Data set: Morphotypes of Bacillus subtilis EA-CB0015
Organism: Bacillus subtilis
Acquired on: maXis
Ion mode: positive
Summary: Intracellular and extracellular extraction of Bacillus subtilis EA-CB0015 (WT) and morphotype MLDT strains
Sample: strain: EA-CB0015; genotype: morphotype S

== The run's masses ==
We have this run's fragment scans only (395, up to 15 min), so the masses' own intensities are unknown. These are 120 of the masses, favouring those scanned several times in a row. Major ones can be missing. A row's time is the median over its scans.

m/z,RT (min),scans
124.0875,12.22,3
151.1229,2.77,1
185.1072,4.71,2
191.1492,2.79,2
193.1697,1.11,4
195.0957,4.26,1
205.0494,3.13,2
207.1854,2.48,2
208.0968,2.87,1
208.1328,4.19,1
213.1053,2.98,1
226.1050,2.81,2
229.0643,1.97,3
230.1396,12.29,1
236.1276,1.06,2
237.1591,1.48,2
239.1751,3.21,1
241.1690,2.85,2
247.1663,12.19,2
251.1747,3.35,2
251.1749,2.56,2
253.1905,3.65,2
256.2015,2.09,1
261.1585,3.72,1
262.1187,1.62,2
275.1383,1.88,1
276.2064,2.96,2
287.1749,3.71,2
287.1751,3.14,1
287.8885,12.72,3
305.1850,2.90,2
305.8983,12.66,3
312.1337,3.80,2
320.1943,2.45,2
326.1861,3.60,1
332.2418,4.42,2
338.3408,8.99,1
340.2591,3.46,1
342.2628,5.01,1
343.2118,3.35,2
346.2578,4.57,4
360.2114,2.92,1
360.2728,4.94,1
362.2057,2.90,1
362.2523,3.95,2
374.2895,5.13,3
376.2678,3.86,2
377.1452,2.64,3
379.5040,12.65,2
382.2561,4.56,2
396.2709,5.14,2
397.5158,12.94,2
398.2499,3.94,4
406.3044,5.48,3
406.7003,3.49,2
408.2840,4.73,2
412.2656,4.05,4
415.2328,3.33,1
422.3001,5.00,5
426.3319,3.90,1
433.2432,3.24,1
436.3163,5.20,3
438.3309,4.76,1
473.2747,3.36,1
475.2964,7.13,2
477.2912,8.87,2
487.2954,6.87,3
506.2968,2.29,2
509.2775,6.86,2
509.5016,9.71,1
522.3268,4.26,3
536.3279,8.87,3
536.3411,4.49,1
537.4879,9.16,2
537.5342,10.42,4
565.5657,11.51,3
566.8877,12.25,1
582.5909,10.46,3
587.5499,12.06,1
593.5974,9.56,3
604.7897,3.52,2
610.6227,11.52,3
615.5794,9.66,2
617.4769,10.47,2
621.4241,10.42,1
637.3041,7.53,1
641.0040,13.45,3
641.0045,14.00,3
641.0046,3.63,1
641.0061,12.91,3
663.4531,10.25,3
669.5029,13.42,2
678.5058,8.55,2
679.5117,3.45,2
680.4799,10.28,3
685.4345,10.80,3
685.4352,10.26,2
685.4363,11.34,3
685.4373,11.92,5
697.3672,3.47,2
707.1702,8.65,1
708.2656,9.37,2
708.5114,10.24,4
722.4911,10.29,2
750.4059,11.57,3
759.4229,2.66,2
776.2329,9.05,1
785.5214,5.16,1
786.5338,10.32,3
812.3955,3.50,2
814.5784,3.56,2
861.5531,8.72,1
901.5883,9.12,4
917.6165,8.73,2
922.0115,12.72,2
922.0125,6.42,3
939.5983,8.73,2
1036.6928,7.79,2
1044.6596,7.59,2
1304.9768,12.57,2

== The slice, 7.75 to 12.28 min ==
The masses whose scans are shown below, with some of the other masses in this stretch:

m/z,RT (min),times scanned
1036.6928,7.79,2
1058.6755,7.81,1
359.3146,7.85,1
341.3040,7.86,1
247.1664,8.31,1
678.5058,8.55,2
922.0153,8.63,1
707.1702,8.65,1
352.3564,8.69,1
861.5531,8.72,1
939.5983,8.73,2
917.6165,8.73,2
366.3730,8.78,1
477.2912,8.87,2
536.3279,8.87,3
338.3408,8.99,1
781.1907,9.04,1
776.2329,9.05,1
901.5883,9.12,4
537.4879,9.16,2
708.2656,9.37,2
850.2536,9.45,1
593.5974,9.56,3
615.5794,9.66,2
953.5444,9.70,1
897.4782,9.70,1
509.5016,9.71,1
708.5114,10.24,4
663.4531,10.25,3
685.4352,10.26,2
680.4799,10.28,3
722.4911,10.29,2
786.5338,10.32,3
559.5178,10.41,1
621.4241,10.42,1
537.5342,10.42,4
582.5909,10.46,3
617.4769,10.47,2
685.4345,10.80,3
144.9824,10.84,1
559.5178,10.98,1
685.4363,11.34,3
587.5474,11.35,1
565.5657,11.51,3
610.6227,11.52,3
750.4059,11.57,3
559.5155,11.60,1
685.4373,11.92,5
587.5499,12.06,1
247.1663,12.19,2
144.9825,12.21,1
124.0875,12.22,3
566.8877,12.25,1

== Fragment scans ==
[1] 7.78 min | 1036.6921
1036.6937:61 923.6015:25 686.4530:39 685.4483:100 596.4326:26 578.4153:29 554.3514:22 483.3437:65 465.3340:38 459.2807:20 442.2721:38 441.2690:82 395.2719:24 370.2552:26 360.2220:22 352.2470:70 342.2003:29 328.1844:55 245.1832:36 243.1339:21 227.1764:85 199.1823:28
Likely formula C53H93N7O13 ([M+H]+, ion C53H94N7O13+).
Peak assignments: 1036.6937 C53H94N7O13+ (precursor); 227.1764 C12H23N2O2+; 199.1823 C11H23N2O+
Possible structures for C53H93N7O13 [M+H]+ (probability): Surfactin C, CC(C)CCCCCCCCCC1CC(O)=NC(CCC(=O)O)C(O)=NC(CC(C)C)C(O)=NC(CC(C)C)C(O)=NC(C(C)C)C(O)=NC(CC(=O)O)C(O)=NC(CC(C)C)C(O)=NC(CC(C)C)C(=O)O1, p=11%; CCCCCCCCCCCCC1CC(=O)NC(CCC(=O)O)C(=O)NC(CC(C)C)C(=O)NC(CC(C)C)C(=O)NC(C(C)C)C(=O)NC(CC(=O)O)C(=O)NC(CC(C)C)C(=O)NC(CC(C)C)C(=O)O1, p=11%; CCC(C)CCCCCCCCC1CC(O)=NC(CCC(=O)O)C(O)=NC(CC(C)C)C(O)=NC(CC(C)C)C(O)=NC(C(C)C)C(O)=NC(CC(=O)O)C(O)=NC(CC(C)C)C(O)=NC(CC(C)C)C(=O)O1, p=6%; CC(C)CCCCCCCCCCC1OC(=O)C(CC(C)C)NC(=O)C(CC(C)C)NC(=O)C(CC(=O)O)NC(=O)C(C(C)C)NC(=O)C(CC(C)C)NC(=O)C(CC(C)C)NC(=O)C(CCC(=O)O)NC1=O, p=4%; none of these, p=68%

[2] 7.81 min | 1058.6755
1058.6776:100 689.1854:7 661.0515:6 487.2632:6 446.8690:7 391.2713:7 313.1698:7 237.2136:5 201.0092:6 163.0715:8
Appears at about the same time as scan 1, and together they fit one molecule, C53H93N7O13, as [M+H]+ there and [M+Na]+ here. The ion is then C53H93N7NaO13+.

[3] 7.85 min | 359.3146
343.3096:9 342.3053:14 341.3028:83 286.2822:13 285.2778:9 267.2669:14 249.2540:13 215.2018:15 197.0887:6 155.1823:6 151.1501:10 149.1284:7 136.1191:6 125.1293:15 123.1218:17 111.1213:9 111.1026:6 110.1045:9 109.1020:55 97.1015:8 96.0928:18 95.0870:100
Tentatively the lipid MG 18:0 (C21H42O4, [M+H]+). This scan alone may not settle the call.
Peak assignments: 285.2778 C18H37O2+; 267.2669 C18H35O+; 215.2018 C13H27O2+; 109.1020 C8H13+; 97.1015 C7H13+; 95.0870 C7H11+

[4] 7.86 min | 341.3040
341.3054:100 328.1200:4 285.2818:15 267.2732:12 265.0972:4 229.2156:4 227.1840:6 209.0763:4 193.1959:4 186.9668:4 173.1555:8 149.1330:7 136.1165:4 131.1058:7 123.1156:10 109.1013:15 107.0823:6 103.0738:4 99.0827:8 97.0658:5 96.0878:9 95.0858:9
Best ion formula, uncertain: C21H41O3+.

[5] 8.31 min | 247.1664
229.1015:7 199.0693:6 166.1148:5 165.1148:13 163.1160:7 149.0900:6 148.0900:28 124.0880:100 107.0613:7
Best ion formula, uncertain: C12H19N6+. This spectrum alone may not be enough to confirm it.
Peak assignments: 165.1148 C8H13N4+; 124.0880 C6H10N3+; 107.0613 C6H7N2+

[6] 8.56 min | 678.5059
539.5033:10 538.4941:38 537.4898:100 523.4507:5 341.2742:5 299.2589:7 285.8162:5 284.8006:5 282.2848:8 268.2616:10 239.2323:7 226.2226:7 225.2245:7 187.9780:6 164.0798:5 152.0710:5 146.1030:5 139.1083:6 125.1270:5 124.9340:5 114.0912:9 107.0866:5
PE 31:0, C36H72NO8P, [M+H]+; phosphatidylethanolamine by its class-specific fragments.
Peak assignments: 539.5033 C34H67O4+; 537.4898 C34H65O4+; 523.4507 C29H64O5P+; 299.2589 C18H35O3+; 152.0710 C8H10NO2+; 114.0912 C6H12NO+; 107.0866 C8H11+

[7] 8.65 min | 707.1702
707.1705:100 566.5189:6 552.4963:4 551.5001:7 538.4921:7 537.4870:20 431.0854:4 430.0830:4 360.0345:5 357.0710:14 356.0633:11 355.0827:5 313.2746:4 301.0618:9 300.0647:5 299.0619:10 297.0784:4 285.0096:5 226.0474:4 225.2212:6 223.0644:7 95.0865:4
Likely siloxane background ion. This scan alone may not settle the call.

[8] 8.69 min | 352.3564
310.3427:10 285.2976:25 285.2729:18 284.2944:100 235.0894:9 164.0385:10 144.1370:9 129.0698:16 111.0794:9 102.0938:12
Composition C23H46NO+; not identified further. This scan alone may not settle the call.
Peak assignments: 284.2944 C18H38NO+; 111.0794 C7H11O+

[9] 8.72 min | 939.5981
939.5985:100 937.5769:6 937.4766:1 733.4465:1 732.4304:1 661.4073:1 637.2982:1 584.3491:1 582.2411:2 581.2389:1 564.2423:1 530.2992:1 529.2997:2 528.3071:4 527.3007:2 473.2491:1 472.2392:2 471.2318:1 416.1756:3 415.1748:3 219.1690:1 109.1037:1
Best ion formula, uncertain: C56H84NaO10+.
Peak assignments: 939.5985 C56H84NaO10+ (precursor); 733.4465 C46H62NaO6+
Possible structures for C56H84O10 [M+Na]+ (probability): CC(C)(C)c1cc(CCC(=O)OCC(CO)(COC(=O)CCc2cc(C(C)(C)C)c(O)c(C(C)(C)C)c2)COC(=O)CCc2cc(C(C)(C)C)c(O)c(C(C)(C)C)c2)cc(C(C)(C)C)c1O, p=38%; none of these, p=62%

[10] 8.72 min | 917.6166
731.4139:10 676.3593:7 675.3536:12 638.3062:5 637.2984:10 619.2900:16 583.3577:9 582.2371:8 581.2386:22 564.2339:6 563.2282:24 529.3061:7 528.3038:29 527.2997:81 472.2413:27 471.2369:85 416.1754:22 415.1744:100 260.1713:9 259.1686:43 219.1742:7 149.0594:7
Likely CC(C)(C)c1cc(CCC(=O)OCC(CO)(COC(=O)CCc2cc(C(C)(C)C)c(O)c(C(C)(C)C)c2)COC(=O)CCc2cc(C(C)(C)C)c(O)c(C(C)(C)C)c2)cc(C(C)(C)C)c1O (C56H84O10, [M+H]+).
Peak assignments: 731.4139 C44H59O9+; 675.3536 C40H51O9+; 637.2984 C36H45O10+; 619.2900 C36H43O9+; 581.2386 C32H37O10+; 563.2282 C32H35O9+; 527.2997 C31H43O7+; 415.1744 C23H27O7+; 259.1686 C17H23O2+; 219.1742 C15H23O+ (*Cc1cc(C(C)(C)C)c(O)c(C(C)(C)C)c1); 149.0594 C9H9O2+
Possible structures for C56H84O10 [M+H]+ (probability): CC(C)(C)c1cc(CCC(=O)OCC(CO)(COC(=O)CCc2cc(C(C)(C)C)c(O)c(C(C)(C)C)c2)COC(=O)CCc2cc(C(C)(C)C)c(O)c(C(C)(C)C)c2)cc(C(C)(C)C)c1O, p=73%; none of these, p=27%

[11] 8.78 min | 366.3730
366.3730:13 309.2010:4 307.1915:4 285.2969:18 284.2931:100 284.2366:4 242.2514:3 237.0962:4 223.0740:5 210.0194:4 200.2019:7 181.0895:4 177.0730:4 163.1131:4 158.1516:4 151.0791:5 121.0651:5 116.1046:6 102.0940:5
Likely formula C24H47NO ([M+H]+, ion C24H48NO+). This scan alone may not settle the call.
Peak assignments: 366.3730 C24H48NO+ (precursor); 284.2931 C18H38NO+; 200.2019 C12H26NO+
Possible structures for C24H47NO [M+H]+ (probability): N-cyclohexyloctadecanamide, CCCCCCCCCCCCCCCCCC(=O)NC1CCCCC1, p=23%; none of these, p=77%

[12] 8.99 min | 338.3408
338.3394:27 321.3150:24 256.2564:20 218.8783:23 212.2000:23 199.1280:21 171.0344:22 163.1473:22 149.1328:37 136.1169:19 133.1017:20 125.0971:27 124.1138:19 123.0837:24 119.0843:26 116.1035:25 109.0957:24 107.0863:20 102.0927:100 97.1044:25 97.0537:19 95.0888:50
Best ion formula, uncertain: C22H44NO+.

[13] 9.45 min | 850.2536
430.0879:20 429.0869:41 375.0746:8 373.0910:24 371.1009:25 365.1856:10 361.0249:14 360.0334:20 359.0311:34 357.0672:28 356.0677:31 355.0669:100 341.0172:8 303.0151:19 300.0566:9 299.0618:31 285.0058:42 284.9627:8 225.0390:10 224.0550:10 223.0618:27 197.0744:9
Likely siloxane background ion.

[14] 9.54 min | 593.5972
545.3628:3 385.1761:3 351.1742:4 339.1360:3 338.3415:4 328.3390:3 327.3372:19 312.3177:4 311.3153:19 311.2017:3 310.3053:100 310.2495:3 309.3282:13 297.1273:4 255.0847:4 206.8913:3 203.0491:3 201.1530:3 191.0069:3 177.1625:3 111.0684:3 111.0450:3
Composition C38H77N2O2+; not identified further. This scan alone may not settle the call. Much of the strong signal is not assigned to this ion.

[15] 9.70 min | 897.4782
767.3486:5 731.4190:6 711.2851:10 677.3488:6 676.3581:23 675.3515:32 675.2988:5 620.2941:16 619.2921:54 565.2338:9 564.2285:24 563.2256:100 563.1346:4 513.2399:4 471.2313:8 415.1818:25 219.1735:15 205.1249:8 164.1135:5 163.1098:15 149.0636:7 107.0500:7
Best ion formula, uncertain: C53H69O12+.
Peak assignments: 767.3486 C45H51O11+; 731.4190 C44H59O9+; 711.2851 C41H43O11+; 675.3515 C40H51O9+; 619.2921 C36H43O9+; 563.2256 C32H35O9+; 513.2399 C36H33O3+; 471.2313 C34H31O2+; 415.1818 C16H31O12+; 219.1735 C15H23O+; 107.0500 C7H7O+
Possible structures for C53H68O12 [M+H]+ (probability): CC(C)(C)c1cc(CCC(=O)OCC(COC(=O)CCc2ccc(O)cc2)(COC(=O)CCc2ccc(O)cc2)COC(=O)CCc2cc(C(C)(C)C)c(O)c(C(C)(C)C)c2)ccc1O (in silico), p=14%; none of these, p=86%

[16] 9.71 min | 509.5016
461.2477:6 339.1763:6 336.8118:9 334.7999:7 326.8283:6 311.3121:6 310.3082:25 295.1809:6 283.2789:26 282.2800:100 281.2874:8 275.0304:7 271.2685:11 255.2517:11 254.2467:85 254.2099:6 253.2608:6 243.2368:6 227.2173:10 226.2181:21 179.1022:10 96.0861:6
Likely formula C32H64N2O2 ([M+H]+, ion C32H65N2O2+). This scan alone may not settle the call.
Peak assignments: 282.2800 C18H36NO+; 254.2467 C16H32NO+; 254.2099 C15H28NO2+; 226.2181 C14H28NO+
Possible structures for C32H64N2O2 [M+H]+ (probability): N-[2-(tetradecanoylamino)ethyl]hexadecanamide, CCCCCCCCCCCCCCCC(=O)NCCNC(=O)CCCCCCCCCCCCC, p=38%; none of these, p=62%

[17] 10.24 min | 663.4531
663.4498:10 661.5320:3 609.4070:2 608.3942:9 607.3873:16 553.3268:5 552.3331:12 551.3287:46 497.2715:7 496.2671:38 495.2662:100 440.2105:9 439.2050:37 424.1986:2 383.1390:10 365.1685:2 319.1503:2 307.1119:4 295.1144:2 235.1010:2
C42H63O4P, seen as [M+H]+. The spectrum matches Tris(2,4-di-tert-butylphenyl)phosphate, c1(C(C)(C)C)ccc(OP(=O)(Oc2ccc(C(C)(C)C)cc2C(C)(C)C)Oc2ccc(C(C)(C)C)cc2C(C)(C)C)c(C(C)(C)C)c1 (MSI level 2).
Peak assignments: 663.4498 C42H64O4P+ (precursor); 607.3873 C38H56O4P+; 551.3287 C34H48O4P+; 495.2662 C30H40O4P+; 439.2050 C26H32O4P+; 383.1390 C22H24O4P+

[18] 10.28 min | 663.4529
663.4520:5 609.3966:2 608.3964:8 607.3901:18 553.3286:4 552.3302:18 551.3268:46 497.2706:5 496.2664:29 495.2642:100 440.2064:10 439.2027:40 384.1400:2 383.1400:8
[M+H]+ of Tris(2,4-di-tert-butylphenyl)phosphate (C42H63O4P); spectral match. c1cc(OP(=O)(Oc2ccc(C(C)(C)C)cc2C(C)(C)C)Oc2ccc(C(C)(C)C)cc2C(C)(C)C)c(C(C)(C)C)cc1C(C)(C)C.
Peak assignments: 663.4520 C42H64O4P+ (precursor); 607.3901 C38H56O4P+; 551.3268 C34H48O4P+; 495.2642 C30H40O4P+; 439.2027 C26H32O4P+; 383.1400 C22H24O4P+

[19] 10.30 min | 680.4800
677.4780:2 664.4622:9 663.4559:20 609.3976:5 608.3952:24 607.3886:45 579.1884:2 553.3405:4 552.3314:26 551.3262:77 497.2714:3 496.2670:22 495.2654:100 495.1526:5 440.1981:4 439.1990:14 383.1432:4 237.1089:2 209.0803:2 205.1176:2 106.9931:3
Appears at about the same time as scan 17, and the two masses fit one molecule, C42H63O4P, as [M+H]+ there and [M+NH4]+ here. Likely Tris(2,4-di-tert-butylphenyl)phosphate, CC(C)(C)c1ccc(OP(=O)(Oc2ccc(C(C)(C)C)cc2C(C)(C)C)Oc2ccc(C(C)(C)C)cc2C(C)(C)C)c(C(C)(C)C)c1 (C42H63O4P, [M+NH4]+).
Peak assignments: 663.4559 C42H64O4P+; 607.3886 C38H56O4P+; 551.3262 C34H48O4P+; 495.2654 C30H40O4P+; 440.1981 C25H31NO4P+
Possible structures for C42H63O4P [M+NH4]+ (probability): Tris(2,4-di-tert-butylphenyl)phosphate, CC(C)(C)c1ccc(OP(=O)(Oc2ccc(C(C)(C)C)cc2C(C)(C)C)Oc2ccc(C(C)(C)C)cc2C(C)(C)C)c(C(C)(C)C)c1, p=79%; none of these, p=21%

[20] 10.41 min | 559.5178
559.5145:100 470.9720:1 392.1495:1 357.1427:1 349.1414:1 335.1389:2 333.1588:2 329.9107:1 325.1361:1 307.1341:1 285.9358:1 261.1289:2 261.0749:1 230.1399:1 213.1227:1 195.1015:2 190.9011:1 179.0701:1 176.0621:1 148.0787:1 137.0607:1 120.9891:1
Best ion formula, uncertain: C34H68N2NaO2+. Another ion of the same compound would help confirm this.

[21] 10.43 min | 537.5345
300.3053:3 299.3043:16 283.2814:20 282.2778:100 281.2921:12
[M+H]+ of C34H68N2O2; a weak lead is N-[2-(hexadecanoylamino)ethyl]hexadecanamide, CCCCCCCCCCCCCCCC(=O)NCCNC(=O)CCCCCCCCCCCCCCC or something close to it.
Peak assignments: 299.3043 C18H39N2O+; 282.2778 C18H36NO+

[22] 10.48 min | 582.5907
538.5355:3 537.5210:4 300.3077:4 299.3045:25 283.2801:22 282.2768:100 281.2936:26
Best ion formula, uncertain: C36H76N3O2+.

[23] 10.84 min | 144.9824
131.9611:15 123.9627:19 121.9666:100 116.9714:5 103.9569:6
Best ion formula, uncertain: C5H2N2NaS+. This scan alone may not settle the call. Much of the strong signal is not assigned to this ion.

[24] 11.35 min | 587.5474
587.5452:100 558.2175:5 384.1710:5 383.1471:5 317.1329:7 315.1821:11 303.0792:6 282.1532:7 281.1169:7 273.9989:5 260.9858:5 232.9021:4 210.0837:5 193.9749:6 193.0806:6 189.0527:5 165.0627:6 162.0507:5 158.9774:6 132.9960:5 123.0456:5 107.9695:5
Best ion formula, uncertain: C36H72N2NaO2+. Another ion of the same compound would help confirm this.

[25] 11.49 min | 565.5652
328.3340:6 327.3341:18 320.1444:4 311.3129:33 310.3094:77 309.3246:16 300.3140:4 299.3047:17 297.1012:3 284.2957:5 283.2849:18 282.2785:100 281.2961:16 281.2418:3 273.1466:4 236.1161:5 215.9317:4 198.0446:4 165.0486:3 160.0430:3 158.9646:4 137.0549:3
Likely formula C36H72N2O2 ([M+H]+, ion C36H73N2O2+).
Peak assignments: 310.3094 C20H40NO+; 309.3246 C20H41N2+; 299.3047 C18H39N2O+; 284.2957 C18H38NO+; 282.2785 C18H36NO+; 281.2961 C18H37N2+
Possible structures for C36H72N2O2 [M+H]+ (probability): N-[2-(hexadecanoylamino)ethyl]octadecanamide, CCCCCCCCCCCCCCCCCC(=O)NCCNC(=O)CCCCCCCCCCCCCCC, p=57%; none of these, p=43%

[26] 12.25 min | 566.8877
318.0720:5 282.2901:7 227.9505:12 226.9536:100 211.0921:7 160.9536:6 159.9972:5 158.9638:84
Likely salt cluster ion.

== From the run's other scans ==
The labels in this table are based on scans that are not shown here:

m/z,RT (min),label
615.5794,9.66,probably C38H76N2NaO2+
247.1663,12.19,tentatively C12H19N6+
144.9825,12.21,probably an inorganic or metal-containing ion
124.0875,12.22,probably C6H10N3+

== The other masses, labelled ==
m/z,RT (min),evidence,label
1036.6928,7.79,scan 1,probably C53H93N7O13 [M+H]+
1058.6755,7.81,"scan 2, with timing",probably [M+Na]+ of the molecule that gives 1036.6928 (C53H93N7O13)
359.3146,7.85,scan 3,"tentatively MG 18:0, C21H42O4 [M+H]+"
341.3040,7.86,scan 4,tentatively C21H41O3+
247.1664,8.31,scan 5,tentatively C12H19N6+
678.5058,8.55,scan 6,"PE 31:0, C36H72NO8P [M+H]+"
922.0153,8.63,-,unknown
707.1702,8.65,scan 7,probably a siloxane background ion
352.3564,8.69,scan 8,probably C23H46NO+
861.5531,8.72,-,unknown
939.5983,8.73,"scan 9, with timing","probably [M+Na]+ of the molecule that gives 917.6165 (C56H84O10), usually a lab contaminant"
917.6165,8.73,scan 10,"likely CC(C)(C)c1cc(CCC(=O)OCC(CO)(COC(=O)CCc2cc(C(C)(C)C)c(O)c(C(C)(C)C)c2)COC(=O)CCc2cc(C(C)(C)C)c(O)c(C(C)(C)C)c2)cc(C(C)(C)C)c1O, C56H84O10 [M+H]+, usually a lab contaminant"
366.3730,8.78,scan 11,probably C24H47NO [M+H]+
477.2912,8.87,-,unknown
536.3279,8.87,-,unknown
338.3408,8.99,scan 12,tentatively C22H44NO+
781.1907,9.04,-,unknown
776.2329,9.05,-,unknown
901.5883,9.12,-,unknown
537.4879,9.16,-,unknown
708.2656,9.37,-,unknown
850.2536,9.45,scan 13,probably a siloxane background ion
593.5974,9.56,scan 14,probably C38H77N2O2+ (the spectrum may be mixed)
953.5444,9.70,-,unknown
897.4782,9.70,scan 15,tentatively C53H69O12+
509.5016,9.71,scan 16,probably C32H64N2O2 [M+H]+
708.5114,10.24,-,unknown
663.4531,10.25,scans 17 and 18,"putatively Tris(2,4-di-tert-butylphenyl)phosphate, C42H63O4P [M+H]+, usually a lab contaminant"
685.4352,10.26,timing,"probably [M+Na]+ of the molecule that gives 663.4531 (putatively Tris(2,4-di-tert-butylphenyl)phosphate), usually a lab contaminant"
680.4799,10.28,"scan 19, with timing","probably [M+NH4]+ of the molecule that gives 663.4531 (putatively Tris(2,4-di-tert-butylphenyl)phosphate), usually a lab contaminant"
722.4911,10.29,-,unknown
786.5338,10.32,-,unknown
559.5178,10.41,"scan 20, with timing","probably [M+Na]+ of the molecule that gives 537.5342 (tentatively N-[2-(hexadecanoylamino)ethyl]hexadecanamide or an isomer), usually a lab contaminant"
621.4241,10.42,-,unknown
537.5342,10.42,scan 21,"tentatively N-[2-(hexadecanoylamino)ethyl]hexadecanamide or an isomer, C34H68N2O2 [M+H]+, usually a lab contaminant"
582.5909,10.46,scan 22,tentatively C36H76N3O2+
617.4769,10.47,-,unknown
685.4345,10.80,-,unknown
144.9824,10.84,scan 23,tentatively C5H2N2NaS+ (the spectrum may be mixed)
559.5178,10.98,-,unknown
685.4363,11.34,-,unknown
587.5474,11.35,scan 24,tentatively C36H72N2NaO2+
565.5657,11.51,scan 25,probably C36H72N2O2 [M+H]+
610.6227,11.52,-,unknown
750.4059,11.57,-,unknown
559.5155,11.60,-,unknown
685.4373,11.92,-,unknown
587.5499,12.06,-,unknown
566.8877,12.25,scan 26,probably a salt cluster ion

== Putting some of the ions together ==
- At 7.79 min, 2 masses probably come from one molecule, C53H93N7O13: 1036.6928 [M+H]+ and 1058.6755 [M+Na]+.
- At 8.73 min, 2 masses probably come from one molecule, likely CC(C)(C)c1cc(CCC(=O)OCC(CO)(COC(=O)CCc2cc(C(C)(C)C)c(O)c(C(C)(C)C)c2)COC(=O)CCc2cc(C(C)(C)C)c(O)c(C(C)(C)C)c2)cc(C(C)(C)C)c1O (C56H84O10), usually a lab contaminant: 917.6165 [M+H]+ and 939.5983 [M+Na]+.
- At 10.25 min, 3 masses probably come from one molecule, putatively Tris(2,4-di-tert-butylphenyl)phosphate (C42H63O4P), usually a lab contaminant: 663.4531 [M+H]+, 685.4352 [M+Na]+ and 680.4799 [M+NH4]+.
- At 10.42 min, 2 masses probably come from one molecule, tentatively N-[2-(hexadecanoylamino)ethyl]hexadecanamide or an isomer (C34H68N2O2), usually a lab contaminant: 537.5342 [M+H]+ and 559.5178 [M+Na]+.